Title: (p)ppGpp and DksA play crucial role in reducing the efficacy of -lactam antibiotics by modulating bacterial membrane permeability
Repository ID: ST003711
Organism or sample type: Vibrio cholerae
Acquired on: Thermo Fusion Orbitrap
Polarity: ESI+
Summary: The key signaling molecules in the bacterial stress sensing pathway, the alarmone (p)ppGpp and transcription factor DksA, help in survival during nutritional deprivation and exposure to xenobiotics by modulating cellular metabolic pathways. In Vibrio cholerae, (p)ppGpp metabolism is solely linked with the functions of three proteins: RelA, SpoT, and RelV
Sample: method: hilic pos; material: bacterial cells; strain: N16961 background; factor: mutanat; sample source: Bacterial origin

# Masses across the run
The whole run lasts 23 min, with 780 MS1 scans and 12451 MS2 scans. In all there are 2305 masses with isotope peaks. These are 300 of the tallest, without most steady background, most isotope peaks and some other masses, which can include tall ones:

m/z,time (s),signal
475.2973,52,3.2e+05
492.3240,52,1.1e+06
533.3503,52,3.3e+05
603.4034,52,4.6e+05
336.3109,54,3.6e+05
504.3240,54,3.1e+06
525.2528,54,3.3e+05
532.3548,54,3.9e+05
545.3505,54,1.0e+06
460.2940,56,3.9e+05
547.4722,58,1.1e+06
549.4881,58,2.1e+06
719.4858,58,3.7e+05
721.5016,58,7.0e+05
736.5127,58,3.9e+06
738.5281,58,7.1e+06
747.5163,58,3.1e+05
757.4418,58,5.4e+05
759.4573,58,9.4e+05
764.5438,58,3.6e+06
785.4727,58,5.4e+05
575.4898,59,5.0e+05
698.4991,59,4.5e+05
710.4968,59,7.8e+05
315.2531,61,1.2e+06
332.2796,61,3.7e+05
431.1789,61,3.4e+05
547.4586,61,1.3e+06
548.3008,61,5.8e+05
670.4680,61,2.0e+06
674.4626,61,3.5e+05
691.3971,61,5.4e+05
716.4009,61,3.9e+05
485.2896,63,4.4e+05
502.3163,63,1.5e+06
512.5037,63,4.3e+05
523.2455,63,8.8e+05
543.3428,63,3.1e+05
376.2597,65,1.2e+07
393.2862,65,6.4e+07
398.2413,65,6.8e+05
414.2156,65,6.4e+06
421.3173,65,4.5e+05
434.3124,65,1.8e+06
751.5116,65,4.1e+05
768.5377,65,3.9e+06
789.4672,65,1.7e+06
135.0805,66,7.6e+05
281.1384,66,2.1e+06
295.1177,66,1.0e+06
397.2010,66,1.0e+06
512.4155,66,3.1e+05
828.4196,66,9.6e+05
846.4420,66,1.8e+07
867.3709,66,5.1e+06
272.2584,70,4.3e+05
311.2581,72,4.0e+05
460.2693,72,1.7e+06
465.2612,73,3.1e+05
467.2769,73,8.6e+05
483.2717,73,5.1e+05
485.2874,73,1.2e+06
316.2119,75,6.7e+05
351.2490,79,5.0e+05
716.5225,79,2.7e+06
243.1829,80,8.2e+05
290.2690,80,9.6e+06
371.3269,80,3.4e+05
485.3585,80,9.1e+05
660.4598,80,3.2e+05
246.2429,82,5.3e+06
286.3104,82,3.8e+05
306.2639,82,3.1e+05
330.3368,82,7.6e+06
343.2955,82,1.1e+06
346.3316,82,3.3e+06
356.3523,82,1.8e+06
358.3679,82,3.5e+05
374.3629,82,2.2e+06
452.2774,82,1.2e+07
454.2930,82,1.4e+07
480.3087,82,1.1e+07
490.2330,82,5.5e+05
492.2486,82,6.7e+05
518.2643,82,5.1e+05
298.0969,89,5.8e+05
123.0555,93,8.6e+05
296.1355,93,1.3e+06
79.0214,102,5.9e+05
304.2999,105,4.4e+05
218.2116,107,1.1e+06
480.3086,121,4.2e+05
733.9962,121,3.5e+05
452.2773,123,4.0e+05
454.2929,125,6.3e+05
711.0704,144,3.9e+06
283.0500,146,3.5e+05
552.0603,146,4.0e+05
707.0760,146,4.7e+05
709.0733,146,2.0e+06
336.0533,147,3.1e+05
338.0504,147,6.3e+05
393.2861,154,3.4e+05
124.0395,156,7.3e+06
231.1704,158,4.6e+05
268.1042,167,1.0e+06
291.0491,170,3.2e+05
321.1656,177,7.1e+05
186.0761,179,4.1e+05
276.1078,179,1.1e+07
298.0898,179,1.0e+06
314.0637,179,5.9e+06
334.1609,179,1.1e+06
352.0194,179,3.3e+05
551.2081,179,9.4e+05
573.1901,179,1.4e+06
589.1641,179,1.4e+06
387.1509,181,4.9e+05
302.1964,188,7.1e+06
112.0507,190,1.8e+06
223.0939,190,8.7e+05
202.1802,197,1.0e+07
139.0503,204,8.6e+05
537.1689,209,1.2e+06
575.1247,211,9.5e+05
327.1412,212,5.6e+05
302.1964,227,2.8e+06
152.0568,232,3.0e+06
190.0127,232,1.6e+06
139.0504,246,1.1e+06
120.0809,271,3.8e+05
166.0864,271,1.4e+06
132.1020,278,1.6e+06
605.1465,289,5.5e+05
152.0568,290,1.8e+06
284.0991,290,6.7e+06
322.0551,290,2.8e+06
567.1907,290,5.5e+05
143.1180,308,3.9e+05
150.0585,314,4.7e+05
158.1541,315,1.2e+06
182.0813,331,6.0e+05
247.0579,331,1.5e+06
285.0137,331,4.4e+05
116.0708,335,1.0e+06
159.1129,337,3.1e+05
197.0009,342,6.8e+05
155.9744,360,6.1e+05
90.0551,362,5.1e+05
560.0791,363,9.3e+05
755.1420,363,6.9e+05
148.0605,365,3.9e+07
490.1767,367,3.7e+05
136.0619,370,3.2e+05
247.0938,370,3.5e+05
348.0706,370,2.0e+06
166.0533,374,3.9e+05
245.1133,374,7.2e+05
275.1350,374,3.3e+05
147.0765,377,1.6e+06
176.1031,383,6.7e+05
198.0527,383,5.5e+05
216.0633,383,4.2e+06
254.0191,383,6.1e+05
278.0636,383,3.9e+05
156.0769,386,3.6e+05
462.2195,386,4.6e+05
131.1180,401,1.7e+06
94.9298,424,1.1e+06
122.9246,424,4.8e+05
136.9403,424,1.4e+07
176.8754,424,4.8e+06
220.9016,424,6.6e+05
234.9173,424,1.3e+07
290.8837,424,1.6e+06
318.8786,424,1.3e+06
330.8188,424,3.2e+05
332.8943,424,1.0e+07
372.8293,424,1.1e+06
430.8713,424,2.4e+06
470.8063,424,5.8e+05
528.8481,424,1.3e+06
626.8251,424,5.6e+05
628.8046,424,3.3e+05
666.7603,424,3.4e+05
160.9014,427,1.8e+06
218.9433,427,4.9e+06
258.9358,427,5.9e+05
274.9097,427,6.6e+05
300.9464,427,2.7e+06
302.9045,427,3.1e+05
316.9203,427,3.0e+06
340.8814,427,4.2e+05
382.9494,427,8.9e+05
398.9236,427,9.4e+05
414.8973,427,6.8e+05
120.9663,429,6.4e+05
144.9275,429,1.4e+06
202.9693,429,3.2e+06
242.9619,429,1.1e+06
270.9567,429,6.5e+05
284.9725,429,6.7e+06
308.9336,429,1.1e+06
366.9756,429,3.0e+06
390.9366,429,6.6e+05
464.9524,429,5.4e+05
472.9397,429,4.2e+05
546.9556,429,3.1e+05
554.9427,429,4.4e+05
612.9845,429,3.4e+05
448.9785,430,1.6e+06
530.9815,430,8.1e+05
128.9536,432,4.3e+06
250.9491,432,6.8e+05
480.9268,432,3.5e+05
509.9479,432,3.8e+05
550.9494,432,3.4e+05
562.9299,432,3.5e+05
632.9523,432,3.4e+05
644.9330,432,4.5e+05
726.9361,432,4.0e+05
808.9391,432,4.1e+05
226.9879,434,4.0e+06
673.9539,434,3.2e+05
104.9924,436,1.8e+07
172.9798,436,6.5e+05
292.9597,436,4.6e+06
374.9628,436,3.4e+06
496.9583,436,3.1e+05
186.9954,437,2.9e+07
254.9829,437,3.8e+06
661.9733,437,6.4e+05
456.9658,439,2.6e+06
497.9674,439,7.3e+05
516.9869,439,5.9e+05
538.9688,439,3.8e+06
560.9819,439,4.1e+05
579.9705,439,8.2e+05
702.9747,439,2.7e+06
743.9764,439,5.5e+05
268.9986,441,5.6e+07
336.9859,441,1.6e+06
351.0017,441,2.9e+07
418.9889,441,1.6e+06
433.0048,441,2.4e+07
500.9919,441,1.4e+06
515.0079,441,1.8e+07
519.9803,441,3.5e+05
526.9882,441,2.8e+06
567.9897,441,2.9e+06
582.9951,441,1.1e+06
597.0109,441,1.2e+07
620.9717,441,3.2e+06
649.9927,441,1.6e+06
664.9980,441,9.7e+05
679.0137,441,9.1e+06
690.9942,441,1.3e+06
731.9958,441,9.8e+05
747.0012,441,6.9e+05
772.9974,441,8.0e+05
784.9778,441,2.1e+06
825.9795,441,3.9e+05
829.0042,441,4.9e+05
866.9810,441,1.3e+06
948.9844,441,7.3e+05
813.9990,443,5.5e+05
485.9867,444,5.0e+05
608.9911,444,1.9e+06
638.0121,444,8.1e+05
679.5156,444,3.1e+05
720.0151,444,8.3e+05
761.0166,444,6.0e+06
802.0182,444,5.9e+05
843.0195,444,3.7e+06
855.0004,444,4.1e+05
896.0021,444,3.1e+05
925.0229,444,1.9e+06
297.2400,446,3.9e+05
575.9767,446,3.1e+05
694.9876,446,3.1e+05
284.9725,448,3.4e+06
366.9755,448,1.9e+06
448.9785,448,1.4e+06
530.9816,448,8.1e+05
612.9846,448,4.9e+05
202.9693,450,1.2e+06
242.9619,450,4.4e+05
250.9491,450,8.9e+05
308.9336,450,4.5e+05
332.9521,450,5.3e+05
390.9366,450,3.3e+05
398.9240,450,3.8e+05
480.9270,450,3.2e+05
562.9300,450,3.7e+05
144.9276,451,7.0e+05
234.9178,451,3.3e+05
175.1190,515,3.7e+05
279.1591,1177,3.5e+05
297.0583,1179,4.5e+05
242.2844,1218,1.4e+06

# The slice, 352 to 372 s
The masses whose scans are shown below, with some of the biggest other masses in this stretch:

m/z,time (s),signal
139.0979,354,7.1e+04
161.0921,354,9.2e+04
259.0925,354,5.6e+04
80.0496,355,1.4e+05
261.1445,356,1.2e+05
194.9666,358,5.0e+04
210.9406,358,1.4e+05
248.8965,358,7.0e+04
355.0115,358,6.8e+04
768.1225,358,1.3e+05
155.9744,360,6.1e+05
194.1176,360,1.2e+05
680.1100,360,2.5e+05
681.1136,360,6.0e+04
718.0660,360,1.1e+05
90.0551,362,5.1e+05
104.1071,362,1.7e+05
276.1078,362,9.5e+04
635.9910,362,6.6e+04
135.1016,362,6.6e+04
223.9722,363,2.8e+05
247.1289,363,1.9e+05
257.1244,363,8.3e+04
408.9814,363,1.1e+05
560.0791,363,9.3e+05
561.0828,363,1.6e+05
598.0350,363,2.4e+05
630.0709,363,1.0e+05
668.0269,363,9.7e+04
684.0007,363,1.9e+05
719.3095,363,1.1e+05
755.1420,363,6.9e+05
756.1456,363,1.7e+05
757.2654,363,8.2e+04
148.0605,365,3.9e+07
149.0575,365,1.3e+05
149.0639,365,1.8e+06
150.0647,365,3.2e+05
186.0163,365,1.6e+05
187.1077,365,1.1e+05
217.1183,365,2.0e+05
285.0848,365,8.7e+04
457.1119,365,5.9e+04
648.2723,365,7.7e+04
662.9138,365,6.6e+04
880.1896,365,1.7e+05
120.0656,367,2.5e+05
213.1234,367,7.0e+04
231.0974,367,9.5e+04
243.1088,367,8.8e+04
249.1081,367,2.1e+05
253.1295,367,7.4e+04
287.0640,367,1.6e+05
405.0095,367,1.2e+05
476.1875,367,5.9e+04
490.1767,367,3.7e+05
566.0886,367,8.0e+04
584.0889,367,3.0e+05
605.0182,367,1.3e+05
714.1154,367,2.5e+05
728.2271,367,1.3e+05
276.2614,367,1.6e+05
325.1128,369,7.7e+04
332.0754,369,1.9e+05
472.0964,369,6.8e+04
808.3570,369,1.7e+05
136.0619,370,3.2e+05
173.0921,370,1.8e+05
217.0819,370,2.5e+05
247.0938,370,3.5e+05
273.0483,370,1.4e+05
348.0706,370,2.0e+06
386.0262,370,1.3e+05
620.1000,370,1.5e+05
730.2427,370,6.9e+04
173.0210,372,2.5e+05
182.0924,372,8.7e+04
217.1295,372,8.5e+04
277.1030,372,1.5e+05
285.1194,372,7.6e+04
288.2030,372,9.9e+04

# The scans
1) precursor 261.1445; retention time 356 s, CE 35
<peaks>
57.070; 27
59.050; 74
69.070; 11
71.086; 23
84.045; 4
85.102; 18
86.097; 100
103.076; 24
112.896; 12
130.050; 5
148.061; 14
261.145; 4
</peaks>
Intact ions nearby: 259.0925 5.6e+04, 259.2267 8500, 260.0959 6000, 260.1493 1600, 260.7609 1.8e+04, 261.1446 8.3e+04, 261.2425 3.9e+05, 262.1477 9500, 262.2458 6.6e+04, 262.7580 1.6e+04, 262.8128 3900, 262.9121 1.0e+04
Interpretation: Likely formula C11H20N2O5 ([M+H]+, ion C11H21N2O5+). Confidence 0.89. The spectrum may be mixed.
Ranked candidates for C11H20N2O5 [M+H]+:
Isoleucylglutamate, CCC(C)C(N)C(=O)NC(CCC(=O)O)C(=O)O, p=0.15
Leu-Glu, CC(C)CC(N)C(=O)NC(CCC(=O)O)C(=O)O, p=0.14
not listed, p=0.71
Peaks:
57.070 C4H9+
59.050 C3H7O+
69.070 C5H9+
71.086 C5H11+
84.045 C4H6NO+
85.102 C6H13+
86.097 C5H12N+
103.076 C5H11O2+
130.050 C5H8NO3+
148.061 C5H10NO4+
261.145 C11H21N2O5+ (precursor)

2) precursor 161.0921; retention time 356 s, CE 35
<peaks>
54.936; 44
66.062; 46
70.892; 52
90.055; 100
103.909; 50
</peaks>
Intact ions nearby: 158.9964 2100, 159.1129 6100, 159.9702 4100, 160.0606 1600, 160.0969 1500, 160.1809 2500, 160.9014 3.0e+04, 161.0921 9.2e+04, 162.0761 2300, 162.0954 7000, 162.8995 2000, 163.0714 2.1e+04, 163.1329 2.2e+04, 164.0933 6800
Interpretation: Likely formula C6H12N2O3 ([M+H]+, ion C6H13N2O3+). Some main peaks are unassigned, so the spectrum may be mixed.

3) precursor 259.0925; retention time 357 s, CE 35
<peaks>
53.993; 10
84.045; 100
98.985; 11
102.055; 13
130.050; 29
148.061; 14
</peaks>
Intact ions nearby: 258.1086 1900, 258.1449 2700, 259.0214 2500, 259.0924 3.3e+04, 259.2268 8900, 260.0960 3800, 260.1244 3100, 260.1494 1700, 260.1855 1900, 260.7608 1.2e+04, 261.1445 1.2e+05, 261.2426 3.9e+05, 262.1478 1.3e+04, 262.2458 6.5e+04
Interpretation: Tentatively Glu-glu, NC(CCC(=O)O)C(=O)NC(CCC(=O)O)C(=O)O or a related isomer (C10H16N2O7, [M+H-H2O]+). Confidence 0.52.
Peaks:
84.045 C4H6NO+
102.055 C4H8NO2+
130.050 C5H8NO3+
148.061 C5H10NO4+

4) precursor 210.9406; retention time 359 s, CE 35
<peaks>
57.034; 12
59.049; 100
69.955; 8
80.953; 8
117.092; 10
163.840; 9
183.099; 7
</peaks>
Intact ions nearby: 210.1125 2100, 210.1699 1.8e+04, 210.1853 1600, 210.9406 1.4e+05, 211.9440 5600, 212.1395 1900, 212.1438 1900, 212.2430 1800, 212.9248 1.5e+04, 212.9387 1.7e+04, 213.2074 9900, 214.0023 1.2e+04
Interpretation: No formula scored well. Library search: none.

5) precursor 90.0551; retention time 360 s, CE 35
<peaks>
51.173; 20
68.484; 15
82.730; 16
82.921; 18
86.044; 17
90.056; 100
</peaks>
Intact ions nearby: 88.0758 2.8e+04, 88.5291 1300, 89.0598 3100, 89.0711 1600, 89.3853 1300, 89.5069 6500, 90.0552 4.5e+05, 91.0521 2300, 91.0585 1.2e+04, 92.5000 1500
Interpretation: Ion formula probably C3H8NO2+. Possibly formed in the source.

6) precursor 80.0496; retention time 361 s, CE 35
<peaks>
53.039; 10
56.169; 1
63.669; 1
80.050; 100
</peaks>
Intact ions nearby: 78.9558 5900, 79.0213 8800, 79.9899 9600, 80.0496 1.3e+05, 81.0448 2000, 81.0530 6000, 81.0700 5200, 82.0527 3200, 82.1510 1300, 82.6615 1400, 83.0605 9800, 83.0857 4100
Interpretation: Ion formula C5H6N+; adduct and structure open. A better scan would help confirm this. Confidence 0.98.
Peaks:
53.039 C4H5+ (HCN lost)
80.050 C5H6N+ (precursor)

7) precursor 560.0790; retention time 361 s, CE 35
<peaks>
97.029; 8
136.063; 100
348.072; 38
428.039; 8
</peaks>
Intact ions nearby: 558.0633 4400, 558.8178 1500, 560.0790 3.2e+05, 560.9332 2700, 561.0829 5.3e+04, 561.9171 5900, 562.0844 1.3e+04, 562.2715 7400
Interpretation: [M+H]+ of C15H23N5O14P2: Adenosine 5'-diphosphoribose, Nc1ncnc2c1ncn2C1OC(COP(=O)(O)OP(=O)(O)OCC(O)C(O)C(O)C=O)C(O)C1O, or an isomer much like it. Confidence 1.00.
Ranked candidates for C15H23N5O14P2 [M+H]+:
Adenosine 5'-diphosphoribose, Nc1ncnc2c1ncn2C1OC(COP(=O)(O)OP(=O)(O)OCC2OC(O)C(O)C2O)C(O)C1O, p=0.13
not listed, p=0.87
Peaks:
97.029 C5H5O2+
136.063 C5H6N5+
428.039 C10H16N5O10P2+

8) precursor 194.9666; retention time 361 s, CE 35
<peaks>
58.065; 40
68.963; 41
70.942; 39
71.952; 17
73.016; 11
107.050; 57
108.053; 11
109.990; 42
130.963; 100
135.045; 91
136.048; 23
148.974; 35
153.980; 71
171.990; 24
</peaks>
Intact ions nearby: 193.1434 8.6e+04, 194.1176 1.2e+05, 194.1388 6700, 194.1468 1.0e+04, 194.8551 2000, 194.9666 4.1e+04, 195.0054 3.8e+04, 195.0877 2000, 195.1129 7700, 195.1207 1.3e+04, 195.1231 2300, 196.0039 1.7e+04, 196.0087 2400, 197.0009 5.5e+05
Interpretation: No formula scored well. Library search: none. The spectrum may be mixed.

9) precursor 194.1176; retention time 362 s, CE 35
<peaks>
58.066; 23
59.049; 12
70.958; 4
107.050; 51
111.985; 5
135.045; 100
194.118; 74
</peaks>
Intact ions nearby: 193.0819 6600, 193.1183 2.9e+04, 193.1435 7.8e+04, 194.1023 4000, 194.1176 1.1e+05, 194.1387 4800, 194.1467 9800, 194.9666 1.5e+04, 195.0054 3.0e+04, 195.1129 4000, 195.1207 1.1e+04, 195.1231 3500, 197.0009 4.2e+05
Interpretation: Likely formula C11H16NO2 ([M]+, ion C11H16NO2+). Confidence 0.85.
Ranked candidates for C11H16NO2 [M]+:
(4-carboxyphenyl)methyl-trimethylazanium, C[N+](C)(C)Cc1ccc(C(=O)O)cc1, p=0.55
(3-carboxyphenyl)methyl-trimethylazanium, C[N+](C)(C)Cc1cccc(C(=O)O)c1, p=0.06
not listed, p=0.39
Peaks:
58.066 C3H8N+
59.049 C3H7O+
107.050 C7H7O+ (C4H9NO lost)
135.045 C8H7O2+ (C3H9N lost)
194.118 C11H16NO2+ (precursor)

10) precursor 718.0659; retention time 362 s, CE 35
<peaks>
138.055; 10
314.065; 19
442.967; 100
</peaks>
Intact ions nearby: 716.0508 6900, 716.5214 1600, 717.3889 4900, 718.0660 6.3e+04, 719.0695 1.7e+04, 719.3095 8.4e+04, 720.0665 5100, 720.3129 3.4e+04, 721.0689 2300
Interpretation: Likely formula C20H31N3O19P2 ([M+K]+, ion C20H31KN3O19P2+). Confidence 0.71.
Ranked candidates for C20H31N3O19P2 [M+K]+:
UDP-N-acetylmuramic acid, CC(=O)NC1C(OP(=O)(O)OP(=O)(O)OCC2OC(n3ccc(=O)[nH]c3=O)C(O)C2O)OC(CO)C(O)C1OC(C)C(=O)O, p=0.22
not listed, p=0.78
Peaks:
138.055 C7H8NO2+

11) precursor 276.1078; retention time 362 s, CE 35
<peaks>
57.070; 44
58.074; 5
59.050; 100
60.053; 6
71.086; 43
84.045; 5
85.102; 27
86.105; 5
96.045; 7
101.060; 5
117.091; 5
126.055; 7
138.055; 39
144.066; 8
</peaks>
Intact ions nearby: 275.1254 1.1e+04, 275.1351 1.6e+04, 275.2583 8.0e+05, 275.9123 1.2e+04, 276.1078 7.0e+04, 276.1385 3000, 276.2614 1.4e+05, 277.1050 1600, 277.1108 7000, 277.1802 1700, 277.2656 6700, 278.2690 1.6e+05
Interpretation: Ion formula probably C11H18NO7+. Confidence 0.77. The spectrum may be mixed.
Ranked candidates:
CC(O)=NC1C2OCC(O2)C(O)C1OC(C)C(=O)O as [M+H]+, p=0.24
N-Acetylmuramic Acid, CC(=O)NC1C(O)OC(CO)C(O)C1OC(C)C(=O)O as [M+H-H2O]+, p=0.21
C=CC(=O)N(C(C)=O)C1C(O)OC(CO)C(O)C1O as [M+H]+, p=0.04
not listed, p=0.51
Peaks:
57.070 C4H9+
59.050 C3H7O+
71.086 C5H11+
84.045 C4H6NO+
85.102 C6H13+
96.045 C5H6NO+
101.060 C5H9O2+
117.091 C6H13O2+
126.055 C6H8NO2+
138.055 C7H8NO2+
144.066 C6H10NO3+

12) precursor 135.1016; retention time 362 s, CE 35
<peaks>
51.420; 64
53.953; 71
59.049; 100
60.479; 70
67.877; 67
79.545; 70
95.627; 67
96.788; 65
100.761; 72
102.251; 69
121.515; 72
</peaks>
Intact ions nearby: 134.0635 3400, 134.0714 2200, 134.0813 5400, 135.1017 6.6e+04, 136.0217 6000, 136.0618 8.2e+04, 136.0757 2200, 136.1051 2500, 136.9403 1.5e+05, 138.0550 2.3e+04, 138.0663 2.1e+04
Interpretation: Ion formula C6H15O3+; adduct and structure open. A better scan would help confirm this. Some main peaks are unassigned, so the spectrum may be mixed.

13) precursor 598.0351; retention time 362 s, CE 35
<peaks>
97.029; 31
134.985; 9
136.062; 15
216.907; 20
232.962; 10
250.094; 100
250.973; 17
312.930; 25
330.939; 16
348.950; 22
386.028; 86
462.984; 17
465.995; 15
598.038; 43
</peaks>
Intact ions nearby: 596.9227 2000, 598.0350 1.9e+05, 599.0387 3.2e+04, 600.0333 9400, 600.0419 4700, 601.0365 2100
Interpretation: Appears at about the same time as scan 7, and the two masses fit one molecule, C15H23N5O14P2, as [M+H]+ there and [M+K]+ here. That would make the ion C15H23KN5O14P2+.
Ranked candidates for C15H23N5O14P2 [M+K]+:
Adenosine 5'-diphosphoribose, Nc1ncnc2c1ncn2C1OC(COP(=O)(O)OP(=O)(O)OCC2OC(O)C(O)C2O)C(O)C1O, p=0.10
not listed, p=0.90
Peaks:
97.029 C5H5O2+
136.062 C5H6N5+
250.094 C10H12N5O3+
330.939 C5H10KO10P2+
465.995 C10H15KN5O10P2+
598.038 C15H23KN5O14P2+ (precursor)

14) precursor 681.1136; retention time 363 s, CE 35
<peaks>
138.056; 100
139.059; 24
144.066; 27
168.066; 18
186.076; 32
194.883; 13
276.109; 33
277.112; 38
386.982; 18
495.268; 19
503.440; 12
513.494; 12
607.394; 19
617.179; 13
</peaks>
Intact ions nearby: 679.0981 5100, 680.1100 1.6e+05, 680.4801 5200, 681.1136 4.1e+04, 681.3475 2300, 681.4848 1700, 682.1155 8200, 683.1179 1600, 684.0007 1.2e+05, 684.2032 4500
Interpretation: Tentatively UDP-N-acetylmuramic acid, CC(=O)NC1C(OP(=O)(O)OP(=O)(O)OCC2OC(n3ccc(=O)[nH]c3=O)C(O)C2O)OC(CO)C(O)C1OC(C)C(=O)O (C20H31N3O19P2, [M+H]+). The selected precursor is its M+1 isotope peak. Confidence 0.54.

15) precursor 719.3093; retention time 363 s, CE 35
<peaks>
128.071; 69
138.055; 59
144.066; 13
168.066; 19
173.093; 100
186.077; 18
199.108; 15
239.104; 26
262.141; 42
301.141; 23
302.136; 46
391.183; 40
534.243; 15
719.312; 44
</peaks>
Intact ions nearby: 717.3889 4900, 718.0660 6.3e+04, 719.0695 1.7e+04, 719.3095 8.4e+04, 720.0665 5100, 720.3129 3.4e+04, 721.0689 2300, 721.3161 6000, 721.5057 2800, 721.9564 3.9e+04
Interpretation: Likely formula C29H46N6O15 ([M+H]+, ion C29H47N6O15+). Confidence 0.82.
Ranked candidates:
CC(=O)NC1C(O)OC(CO)C(O)C1OC(C)C(=O)NC(C)C(=O)NC(CCC(=O)NC(CCCC(N)C(=O)O)C(=O)NC(C)C(=O)O)C(=O)O as [M+H-H2O]+, p=0.06
CC(=O)NC1C2OCC(O2)C(O)C1OC(C)C(=O)NC(C)C(=O)NC(CCC(=O)NC(CCCC(N)C(=O)O)C(=O)NC(C)C(=O)O)C(=O)O as [M+H]+ (in silico), p=0.06
CC(=O)NC1C2OCC(O2)C(O)C1OC(C)C(=O)NC(C)C(=O)NC(CCC(=O)O)C(=O)NC(CCCC(N)C(=O)O)C(=O)NC(C)C(=O)O as [M+H]+, p=0.03
not listed, p=0.85
Peaks:
128.071 C6H10NO2+
138.055 C7H8NO2+
144.066 C6H10NO3+
168.066 C8H10NO3+
173.093 C7H13N2O3+
186.077 C8H12NO4+
199.108 C9H15N2O3+
239.104 C11H15N2O4+
262.141 C10H20N3O5+
302.136 C12H20N3O6+
719.312 C29H47N6O15+ (precursor)

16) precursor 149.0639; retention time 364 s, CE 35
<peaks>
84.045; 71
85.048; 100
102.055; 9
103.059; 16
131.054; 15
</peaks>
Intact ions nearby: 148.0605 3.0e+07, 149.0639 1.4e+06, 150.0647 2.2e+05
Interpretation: Ion formula C5H10NO4+; adduct and structure open. The selected precursor is its M+1 isotope peak.

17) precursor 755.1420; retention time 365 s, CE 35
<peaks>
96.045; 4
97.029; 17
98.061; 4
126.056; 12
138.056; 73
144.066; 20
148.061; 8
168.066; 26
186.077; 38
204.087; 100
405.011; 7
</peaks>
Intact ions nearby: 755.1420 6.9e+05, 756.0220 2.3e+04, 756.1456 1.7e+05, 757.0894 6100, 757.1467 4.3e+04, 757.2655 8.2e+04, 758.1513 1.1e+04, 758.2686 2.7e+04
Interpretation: Ion C22H35N4O23S+; neutral C22H34N4O23S, RDBE 8; structure open.
Peaks:
96.045 C5H6NO+
97.029 C5H5O2+
98.061 C5H8NO+
126.056 C6H8NO2+
138.056 C7H8NO2+
144.066 C6H10NO3+
148.061 C5H10NO4+
168.066 C8H10NO3+
186.077 C8H12NO4+
204.087 C8H14NO5+

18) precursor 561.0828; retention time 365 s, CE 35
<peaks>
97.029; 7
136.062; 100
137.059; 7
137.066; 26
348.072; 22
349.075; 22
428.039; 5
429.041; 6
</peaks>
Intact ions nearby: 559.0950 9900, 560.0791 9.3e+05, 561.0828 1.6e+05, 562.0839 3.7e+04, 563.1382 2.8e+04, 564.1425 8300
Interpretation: [M+H]+ of C15H23N5O14P2: Adenosine 5'-diphosphoribose, Nc1ncnc2c1ncn2C1OC(COP(=O)(O)OP(=O)(O)OCC(O)C(O)C(O)C=O)C(O)C1O, or an isomer much like it. The selected precursor is its M+1 isotope peak. Confidence 0.93.

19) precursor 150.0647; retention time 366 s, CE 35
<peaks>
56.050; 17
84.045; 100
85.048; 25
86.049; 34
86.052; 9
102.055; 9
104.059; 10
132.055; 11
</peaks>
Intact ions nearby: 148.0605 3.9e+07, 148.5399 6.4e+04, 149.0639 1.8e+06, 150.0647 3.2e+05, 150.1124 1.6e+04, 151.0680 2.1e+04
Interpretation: Mass differences fit H2O to 132.055, CH2O2 + H2O to 86.049. No formula scored well. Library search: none.

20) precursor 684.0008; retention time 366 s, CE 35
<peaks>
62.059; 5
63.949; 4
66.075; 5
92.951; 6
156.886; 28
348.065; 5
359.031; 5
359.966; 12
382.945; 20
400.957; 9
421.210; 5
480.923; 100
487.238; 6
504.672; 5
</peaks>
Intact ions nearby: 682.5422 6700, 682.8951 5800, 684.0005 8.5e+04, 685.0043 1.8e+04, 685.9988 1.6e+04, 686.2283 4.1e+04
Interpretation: Reads as inorganic or metal-containing ion. Confidence 0.80.

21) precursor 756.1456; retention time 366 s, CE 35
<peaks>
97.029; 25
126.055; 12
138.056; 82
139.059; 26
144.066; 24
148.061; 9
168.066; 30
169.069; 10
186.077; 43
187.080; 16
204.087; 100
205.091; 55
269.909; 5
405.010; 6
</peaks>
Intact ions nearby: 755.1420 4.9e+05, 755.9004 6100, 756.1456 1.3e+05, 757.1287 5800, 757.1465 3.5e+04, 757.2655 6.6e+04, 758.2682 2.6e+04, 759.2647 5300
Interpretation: No formula scored well. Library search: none.

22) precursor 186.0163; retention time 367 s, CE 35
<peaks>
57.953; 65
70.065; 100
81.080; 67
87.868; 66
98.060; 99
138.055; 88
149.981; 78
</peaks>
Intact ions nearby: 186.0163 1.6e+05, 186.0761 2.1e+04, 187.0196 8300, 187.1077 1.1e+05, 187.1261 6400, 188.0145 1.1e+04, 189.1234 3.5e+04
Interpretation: Ion formula C5H9KNO4+; adduct and structure open. This ion alone may not settle the call. Some main peaks are unassigned, so the spectrum may be mixed.

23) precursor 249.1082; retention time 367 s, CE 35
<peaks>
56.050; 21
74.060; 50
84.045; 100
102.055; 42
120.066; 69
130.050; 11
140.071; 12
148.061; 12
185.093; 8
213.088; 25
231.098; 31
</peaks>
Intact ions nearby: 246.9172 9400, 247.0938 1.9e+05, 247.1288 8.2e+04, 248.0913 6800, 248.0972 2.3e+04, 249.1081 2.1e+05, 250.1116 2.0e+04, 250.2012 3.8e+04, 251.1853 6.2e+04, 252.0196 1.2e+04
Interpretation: [M+H]+ of C9H16N2O6, probably gamma-glutamylthreonine, CC(O)C(NC(=O)CCC(N)C(=O)O)C(=O)O. Confidence 0.76.
Ranked candidates for C9H16N2O6 [M+H]+:
gamma-glutamylthreonine, CC(O)C(NC(=O)CCC(N)C(=O)O)C(=O)O, p=0.76
not listed, p=0.24
Peaks:
56.050 C3H6N+
74.060 C3H8NO+
84.045 C4H6NO+
102.055 C4H8NO2+ from *CCC(N)C(=O)O
120.066 C4H10NO3+ from *NC(C(=O)O)C(C)O
130.050 C5H8NO3+ from *C(=O)CCC(N)C(=O)O
140.071 C7H10NO2+
148.061 C5H10NO4+ from *C(=O)NC(C(=O)O)C(C)O
185.093 C8H13N2O3+ (CH2O2 + H2O lost)
213.088 C9H13N2O4+ (2 H2O lost)
231.098 C9H15N2O5+ (H2O lost)

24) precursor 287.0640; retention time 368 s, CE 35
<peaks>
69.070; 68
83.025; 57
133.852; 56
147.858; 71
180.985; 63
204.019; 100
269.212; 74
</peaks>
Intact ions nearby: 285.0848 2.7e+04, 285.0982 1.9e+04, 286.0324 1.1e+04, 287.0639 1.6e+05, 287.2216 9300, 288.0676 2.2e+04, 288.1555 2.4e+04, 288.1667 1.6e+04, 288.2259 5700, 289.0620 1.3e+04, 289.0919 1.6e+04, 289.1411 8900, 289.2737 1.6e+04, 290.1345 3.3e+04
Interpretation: Comes out with scan 23, and together they fit one molecule, C9H16N2O6, as [M+H]+ there and [M+K]+ here. The ion is then C9H16KN2O6+.

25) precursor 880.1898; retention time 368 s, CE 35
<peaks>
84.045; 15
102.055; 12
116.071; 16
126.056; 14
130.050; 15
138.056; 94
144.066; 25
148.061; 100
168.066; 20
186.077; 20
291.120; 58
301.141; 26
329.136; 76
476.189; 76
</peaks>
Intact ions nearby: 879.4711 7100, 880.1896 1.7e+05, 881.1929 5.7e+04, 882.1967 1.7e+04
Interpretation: Tentatively UDP-N-acetylmuramoyl-alanyl-glutamate, CC(=O)NC1C(OP(=O)(O)OP(=O)(O)OCC2OC(n3ccc(=O)[nH]c3=O)C(O)C2O)OC(CO)C(O)C1OC(C)C(=O)NC(C)C(=O)NC(CCC(=O)O)C(=O)O or a related isomer (C28H43N5O23P2, [M+H]+). Confidence 0.53.
Peaks:
84.045 C4H6NO+
102.055 C4H8NO2+
116.071 C5H10NO2+
126.056 C6H8NO2+
130.050 C5H8NO3+
144.066 C6H10NO3+
148.061 C5H10NO4+
168.066 C8H10NO3+
301.141 C13H21N2O6+

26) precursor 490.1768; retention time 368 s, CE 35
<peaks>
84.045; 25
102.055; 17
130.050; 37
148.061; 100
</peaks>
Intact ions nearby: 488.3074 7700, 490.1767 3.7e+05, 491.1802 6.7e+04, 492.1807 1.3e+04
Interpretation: Likely magnesium adduct ion: MgC17H30N4O11+. Confidence 0.56.

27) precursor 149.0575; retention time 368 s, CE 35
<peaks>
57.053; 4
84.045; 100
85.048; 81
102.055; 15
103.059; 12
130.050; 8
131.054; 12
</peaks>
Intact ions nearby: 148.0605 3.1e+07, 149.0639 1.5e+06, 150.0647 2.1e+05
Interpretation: No formula scored well. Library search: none. The spectrum may be mixed.

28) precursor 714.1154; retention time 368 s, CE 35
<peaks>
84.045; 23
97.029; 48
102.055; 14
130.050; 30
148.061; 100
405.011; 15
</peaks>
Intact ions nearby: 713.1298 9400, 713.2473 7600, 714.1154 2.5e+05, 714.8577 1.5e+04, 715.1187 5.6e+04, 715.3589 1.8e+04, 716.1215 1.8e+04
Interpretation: No formula scored well. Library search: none.

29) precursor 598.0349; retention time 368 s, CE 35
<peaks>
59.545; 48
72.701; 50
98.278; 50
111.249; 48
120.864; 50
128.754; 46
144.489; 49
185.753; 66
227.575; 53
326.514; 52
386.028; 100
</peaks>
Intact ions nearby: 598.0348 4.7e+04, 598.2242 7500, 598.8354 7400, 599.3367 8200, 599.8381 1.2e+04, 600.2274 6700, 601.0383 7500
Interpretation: Comes out with scan 7, and together they fit one molecule, C15H23N5O14P2, as [M+H]+ there and [M+K]+ here. So this ion is probably C15H23KN5O14P2+.

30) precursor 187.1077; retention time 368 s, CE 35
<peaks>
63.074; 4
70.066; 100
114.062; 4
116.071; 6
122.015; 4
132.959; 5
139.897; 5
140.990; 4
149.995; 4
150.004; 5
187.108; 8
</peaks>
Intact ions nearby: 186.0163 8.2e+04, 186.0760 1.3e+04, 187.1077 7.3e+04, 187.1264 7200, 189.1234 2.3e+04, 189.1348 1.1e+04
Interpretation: Likely formula C8H14N2O3 ([M+H]+, ion C8H15N2O3+). Confidence 0.91. Likely class: Carboxylic acids and derivatives. A better scan would help confirm this.
Ranked candidates for C8H14N2O3 [M+H]+:
H-pro-ala-oh, CC(NC(=O)C1CCCN1)C(=O)O, p=0.31
Alanyl-proline, CC(N)C(=O)N1CCCC1C(=O)O, p=0.17
not listed, p=0.52
Peaks:
70.066 C4H8N+
116.071 C5H10NO2+ (C3H5NO lost)
187.108 C8H15N2O3+ (precursor)

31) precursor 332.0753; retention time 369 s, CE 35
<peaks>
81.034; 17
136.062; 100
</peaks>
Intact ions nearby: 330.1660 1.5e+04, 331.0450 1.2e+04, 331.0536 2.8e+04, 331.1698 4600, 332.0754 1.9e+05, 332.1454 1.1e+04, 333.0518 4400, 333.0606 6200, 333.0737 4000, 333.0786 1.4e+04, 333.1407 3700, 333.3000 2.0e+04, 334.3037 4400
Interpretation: [M+H]+ of C10H14N5O6P, probably Deoxyadenosine monophosphate, Nc1ncnc2c1ncn2C1CC(O)C(COP(=O)(O)O)O1. Confidence 0.88.
Ranked candidates for C10H14N5O6P [M+H]+:
Deoxyadenosine monophosphate, Nc1ncnc2c1ncn2C1CC(O)C(COP(=O)(O)O)O1, p=0.88
not listed, p=0.12
Peaks:
81.034 C5H5O+
136.062 C5H6N5+ protonated adenine

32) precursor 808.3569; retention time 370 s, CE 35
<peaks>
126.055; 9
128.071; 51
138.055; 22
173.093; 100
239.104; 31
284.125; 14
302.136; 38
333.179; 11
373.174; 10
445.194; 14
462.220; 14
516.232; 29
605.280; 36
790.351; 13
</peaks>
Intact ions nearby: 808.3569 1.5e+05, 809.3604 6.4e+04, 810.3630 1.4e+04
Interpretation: Tentatively CC(=O)NC1C(O)OC(CO)C(O)C1OC(C)C(=O)NC(C)C(=O)NC(CCC(=O)NC(CCCC(N)C(=O)O)C(=O)NC(C)C(=O)NC(C)C(=O)O)C(=O)O or a related isomer (C32H53N7O17, [M+H]+). Confidence 0.63.
Peaks:
126.055 C6H8NO2+
128.071 C6H10NO2+
138.055 C7H8NO2+
173.093 C7H13N2O3+
239.104 C11H15N2O4+
284.125 C12H18N3O5+
302.136 C12H20N3O6+
333.179 C13H25N4O6+
373.174 C15H25N4O7+
790.351 C32H52N7O16+ (H2O lost)

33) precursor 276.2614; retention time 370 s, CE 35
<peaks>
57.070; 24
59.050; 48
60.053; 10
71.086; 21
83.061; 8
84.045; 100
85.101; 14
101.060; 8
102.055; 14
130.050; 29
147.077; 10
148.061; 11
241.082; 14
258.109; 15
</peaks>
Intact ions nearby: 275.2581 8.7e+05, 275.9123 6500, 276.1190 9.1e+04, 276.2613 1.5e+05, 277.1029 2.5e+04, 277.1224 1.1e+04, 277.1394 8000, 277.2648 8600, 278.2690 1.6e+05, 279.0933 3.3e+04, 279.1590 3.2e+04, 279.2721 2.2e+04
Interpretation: Ion formula C16H35O3+; adduct and structure open. The selected precursor is its M+1 isotope peak.

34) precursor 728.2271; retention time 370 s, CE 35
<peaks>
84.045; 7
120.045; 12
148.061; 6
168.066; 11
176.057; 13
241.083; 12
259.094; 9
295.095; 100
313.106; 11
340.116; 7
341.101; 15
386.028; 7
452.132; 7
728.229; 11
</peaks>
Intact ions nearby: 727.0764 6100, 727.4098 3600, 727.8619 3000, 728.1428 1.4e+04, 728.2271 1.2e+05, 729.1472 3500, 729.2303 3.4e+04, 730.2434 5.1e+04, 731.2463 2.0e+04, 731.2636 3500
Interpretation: Likely formula C30H33N9O13 ([M+H]+, ion C30H34N9O13+). Confidence 0.84. Likely class: Carboxylic acids and derivatives.
Ranked candidates for C30H33N9O13 [M+H]+:
Nc1nc2ncc(CN(C=O)c3ccc(C(=O)NC(CCC(=O)NC(CCC(=O)NC(CCC(=O)O)C(=O)O)C(=O)O)C(=O)O)cc3)nc2c(=O)[nH]1, p=0.15
not listed, p=0.85
Peaks:
84.045 C4H6NO+
120.045 C7H6NO+
148.061 C5H10NO4+
168.066 C8H10NO3+
176.057 C7H6N5O+
241.083 C10H13N2O5+
259.094 C10H15N2O6+
313.106 C14H13N6O3+
341.101 C15H13N6O4+
728.229 C30H34N9O13+ (precursor)

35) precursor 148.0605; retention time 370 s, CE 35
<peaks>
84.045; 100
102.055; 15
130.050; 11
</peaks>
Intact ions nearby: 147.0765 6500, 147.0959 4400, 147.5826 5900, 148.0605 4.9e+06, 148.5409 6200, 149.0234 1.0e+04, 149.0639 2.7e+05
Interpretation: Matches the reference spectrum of glutamic acid. Formula C5H9NO4, ion [M+H]+, structure NC(CCC(=O)O)C(=O)O.
Peaks:
84.045 C4H6NO+ (CH2O2 + H2O lost)
102.055 C4H8NO2+ (CH2O2 lost)
130.050 C5H8NO3+ (H2O lost)

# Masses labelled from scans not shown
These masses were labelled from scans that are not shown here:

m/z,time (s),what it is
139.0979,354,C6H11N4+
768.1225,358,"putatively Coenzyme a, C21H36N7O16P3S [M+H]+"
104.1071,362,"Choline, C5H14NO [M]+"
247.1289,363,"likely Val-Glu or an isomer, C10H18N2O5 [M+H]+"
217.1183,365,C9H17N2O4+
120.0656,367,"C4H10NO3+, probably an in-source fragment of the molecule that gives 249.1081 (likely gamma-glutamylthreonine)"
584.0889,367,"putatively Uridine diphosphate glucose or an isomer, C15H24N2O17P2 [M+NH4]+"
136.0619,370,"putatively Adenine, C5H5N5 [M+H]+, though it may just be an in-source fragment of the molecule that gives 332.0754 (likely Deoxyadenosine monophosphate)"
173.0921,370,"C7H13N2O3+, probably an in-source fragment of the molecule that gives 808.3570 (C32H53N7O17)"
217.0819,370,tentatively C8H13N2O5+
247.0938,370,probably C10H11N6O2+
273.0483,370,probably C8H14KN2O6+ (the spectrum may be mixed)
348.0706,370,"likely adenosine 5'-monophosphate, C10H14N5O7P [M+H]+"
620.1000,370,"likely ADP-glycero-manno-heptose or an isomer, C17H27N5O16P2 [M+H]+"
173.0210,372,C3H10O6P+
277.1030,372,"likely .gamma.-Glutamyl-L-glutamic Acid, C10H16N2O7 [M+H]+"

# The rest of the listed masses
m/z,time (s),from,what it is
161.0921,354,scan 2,probably C6H12N2O3 [M+H]+ (the spectrum may be mixed)
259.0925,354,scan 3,"tentatively Glu-glu or an isomer, C10H16N2O7 [M+H-H2O]+"
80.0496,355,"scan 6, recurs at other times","probably C5H6N+ (perhaps background, or a peak's tail)"
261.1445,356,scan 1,probably C11H20N2O5 [M+H]+ (the spectrum may be mixed)
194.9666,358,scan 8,unlabelled
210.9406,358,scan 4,unlabelled
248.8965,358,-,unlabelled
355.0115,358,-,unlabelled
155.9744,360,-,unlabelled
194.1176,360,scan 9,probably C11H16NO2 [M]+
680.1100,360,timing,probably [M+H]+ of the molecule that gives 718.0660 (C20H31N3O19P2)
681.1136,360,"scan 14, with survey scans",probably an isotope peak of 680.1100
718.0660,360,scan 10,probably C20H31N3O19P2 [M+K]+
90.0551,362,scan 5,tentatively C3H8NO2+
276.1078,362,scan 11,tentatively C11H18NO7+ (the spectrum may be mixed)
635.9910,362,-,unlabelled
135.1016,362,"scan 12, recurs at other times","probably C6H15O3+ (the spectrum may be mixed) (perhaps background, or a peak's tail)"
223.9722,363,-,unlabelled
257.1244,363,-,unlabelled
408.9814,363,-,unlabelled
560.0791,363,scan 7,"Adenosine 5'-diphosphoribose or an isomer, C15H23N5O14P2 [M+H]+"
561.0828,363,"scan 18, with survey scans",probably an isotope peak of 560.0791
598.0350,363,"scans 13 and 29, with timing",probably [M+K]+ of the molecule that gives 560.0791 (Adenosine 5'-diphosphoribose or an isomer)
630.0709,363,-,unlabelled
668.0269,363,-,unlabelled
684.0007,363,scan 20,probably an inorganic or metal-containing ion
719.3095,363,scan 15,probably C29H46N6O15 [M+H]+
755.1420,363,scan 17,C22H35N4O23S+
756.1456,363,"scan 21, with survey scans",probably an isotope peak of 755.1420
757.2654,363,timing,probably [M+K]+ of the molecule that gives 719.3095 (C29H46N6O15)
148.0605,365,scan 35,"putatively glutamic acid, C5H9NO4 [M+H]+"
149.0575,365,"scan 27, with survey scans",probably an isotope peak of 148.0605
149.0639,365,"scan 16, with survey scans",probably an isotope peak of 148.0605
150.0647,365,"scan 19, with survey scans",probably an isotope peak of 148.0605
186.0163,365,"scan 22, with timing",probably [M+K]+ of the molecule that gives 148.0605 (putatively glutamic acid)
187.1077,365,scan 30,probably C8H14N2O3 [M+H]+
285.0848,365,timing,probably [M+K]+ of the molecule that gives 247.1289 (likely Val-Glu or an isomer)
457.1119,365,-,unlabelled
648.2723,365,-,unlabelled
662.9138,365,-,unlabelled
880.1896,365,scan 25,"tentatively UDP-N-acetylmuramoyl-alanyl-glutamate or an isomer, C28H43N5O23P2 [M+H]+"
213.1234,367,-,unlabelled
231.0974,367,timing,probably [M+H-H2O]+ of the molecule that gives 249.1081 (likely gamma-glutamylthreonine)
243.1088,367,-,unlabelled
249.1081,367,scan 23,"likely gamma-glutamylthreonine, C9H16N2O6 [M+H]+"
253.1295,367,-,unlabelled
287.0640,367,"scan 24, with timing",probably [M+K]+ of the molecule that gives 249.1081 (likely gamma-glutamylthreonine)
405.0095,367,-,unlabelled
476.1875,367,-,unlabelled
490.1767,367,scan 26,probably a magnesium adduct ion
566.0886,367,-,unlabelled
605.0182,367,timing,probably [M+K]+ of the molecule that gives 584.0889 (putatively Uridine diphosphate glucose or an isomer)
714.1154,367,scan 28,unlabelled
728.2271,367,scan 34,probably C30H33N9O13 [M+H]+
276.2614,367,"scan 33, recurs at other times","perhaps an isotope peak of C16H35O3+ (perhaps background, or a peak's tail)"
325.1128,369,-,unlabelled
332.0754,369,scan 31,"likely Deoxyadenosine monophosphate, C10H14N5O6P [M+H]+"
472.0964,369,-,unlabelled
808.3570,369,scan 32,"tentatively CC(=O)NC1C(O)OC(CO)C(O)C1OC(C)C(=O)NC(C)C(=O)NC(CCC(=O)NC(CCCC(N)C(=O)O)C(=O)NC(C)C(=O)NC(C)C(=O)O)C(=O)O or an isomer, C32H53N7O17 [M+H]+"
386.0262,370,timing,probably [M+K]+ of the molecule that gives 348.0706 (likely adenosine 5'-monophosphate)
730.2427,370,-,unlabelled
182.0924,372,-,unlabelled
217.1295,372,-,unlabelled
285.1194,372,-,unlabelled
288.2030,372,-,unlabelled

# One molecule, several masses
- At 360 s, 2 masses probably come from one molecule, C20H31N3O19P2: 718.0660 [M+K]+ and 680.1100 [M+H]+.
- At 363 s, 2 masses probably come from one molecule, Adenosine 5'-diphosphoribose or an isomer (C15H23N5O14P2): 560.0791 [M+H]+ and 598.0350 [M+K]+.
- At 363 s, 2 masses probably come from one molecule, likely Val-Glu or an isomer (C10H18N2O5): 247.1289 [M+H]+ and 285.0848 [M+K]+.
- At 363 s, 2 masses probably come from one molecule, C29H46N6O15: 719.3095 [M+H]+ and 757.2654 [M+K]+.
- At 365 s, 2 masses probably come from one molecule, putatively glutamic acid (C5H9NO4): 148.0605 [M+H]+ and 186.0163 [M+K]+.
- At 367 s, 4 masses probably come from one molecule, likely gamma-glutamylthreonine (C9H16N2O6): 249.1081 [M+H]+, 287.0640 [M+K]+, 231.0974 [M+H-H2O]+ and 120.0656 fragment.
- At 367 s, 2 masses probably come from one molecule, putatively Uridine diphosphate glucose or an isomer (C15H24N2O17P2): 584.0889 [M+NH4]+ and 605.0182 [M+K]+.
- At 369 s, 2 masses probably come from one molecule, tentatively CC(=O)NC1C(O)OC(CO)C(O)C1OC(C)C(=O)NC(C)C(=O)NC(CCC(=O)NC(CCCC(N)C(=O)O)C(=O)NC(C)C(=O)NC(C)C(=O)O)C(=O)O or an isomer (C32H53N7O17): 808.3570 [M+H]+ and 173.0921 fragment.
- At 370 s, 2 masses probably come from one molecule, likely adenosine 5'-monophosphate (C10H14N5O7P): 348.0706 [M+H]+ and 386.0262 [M+K]+.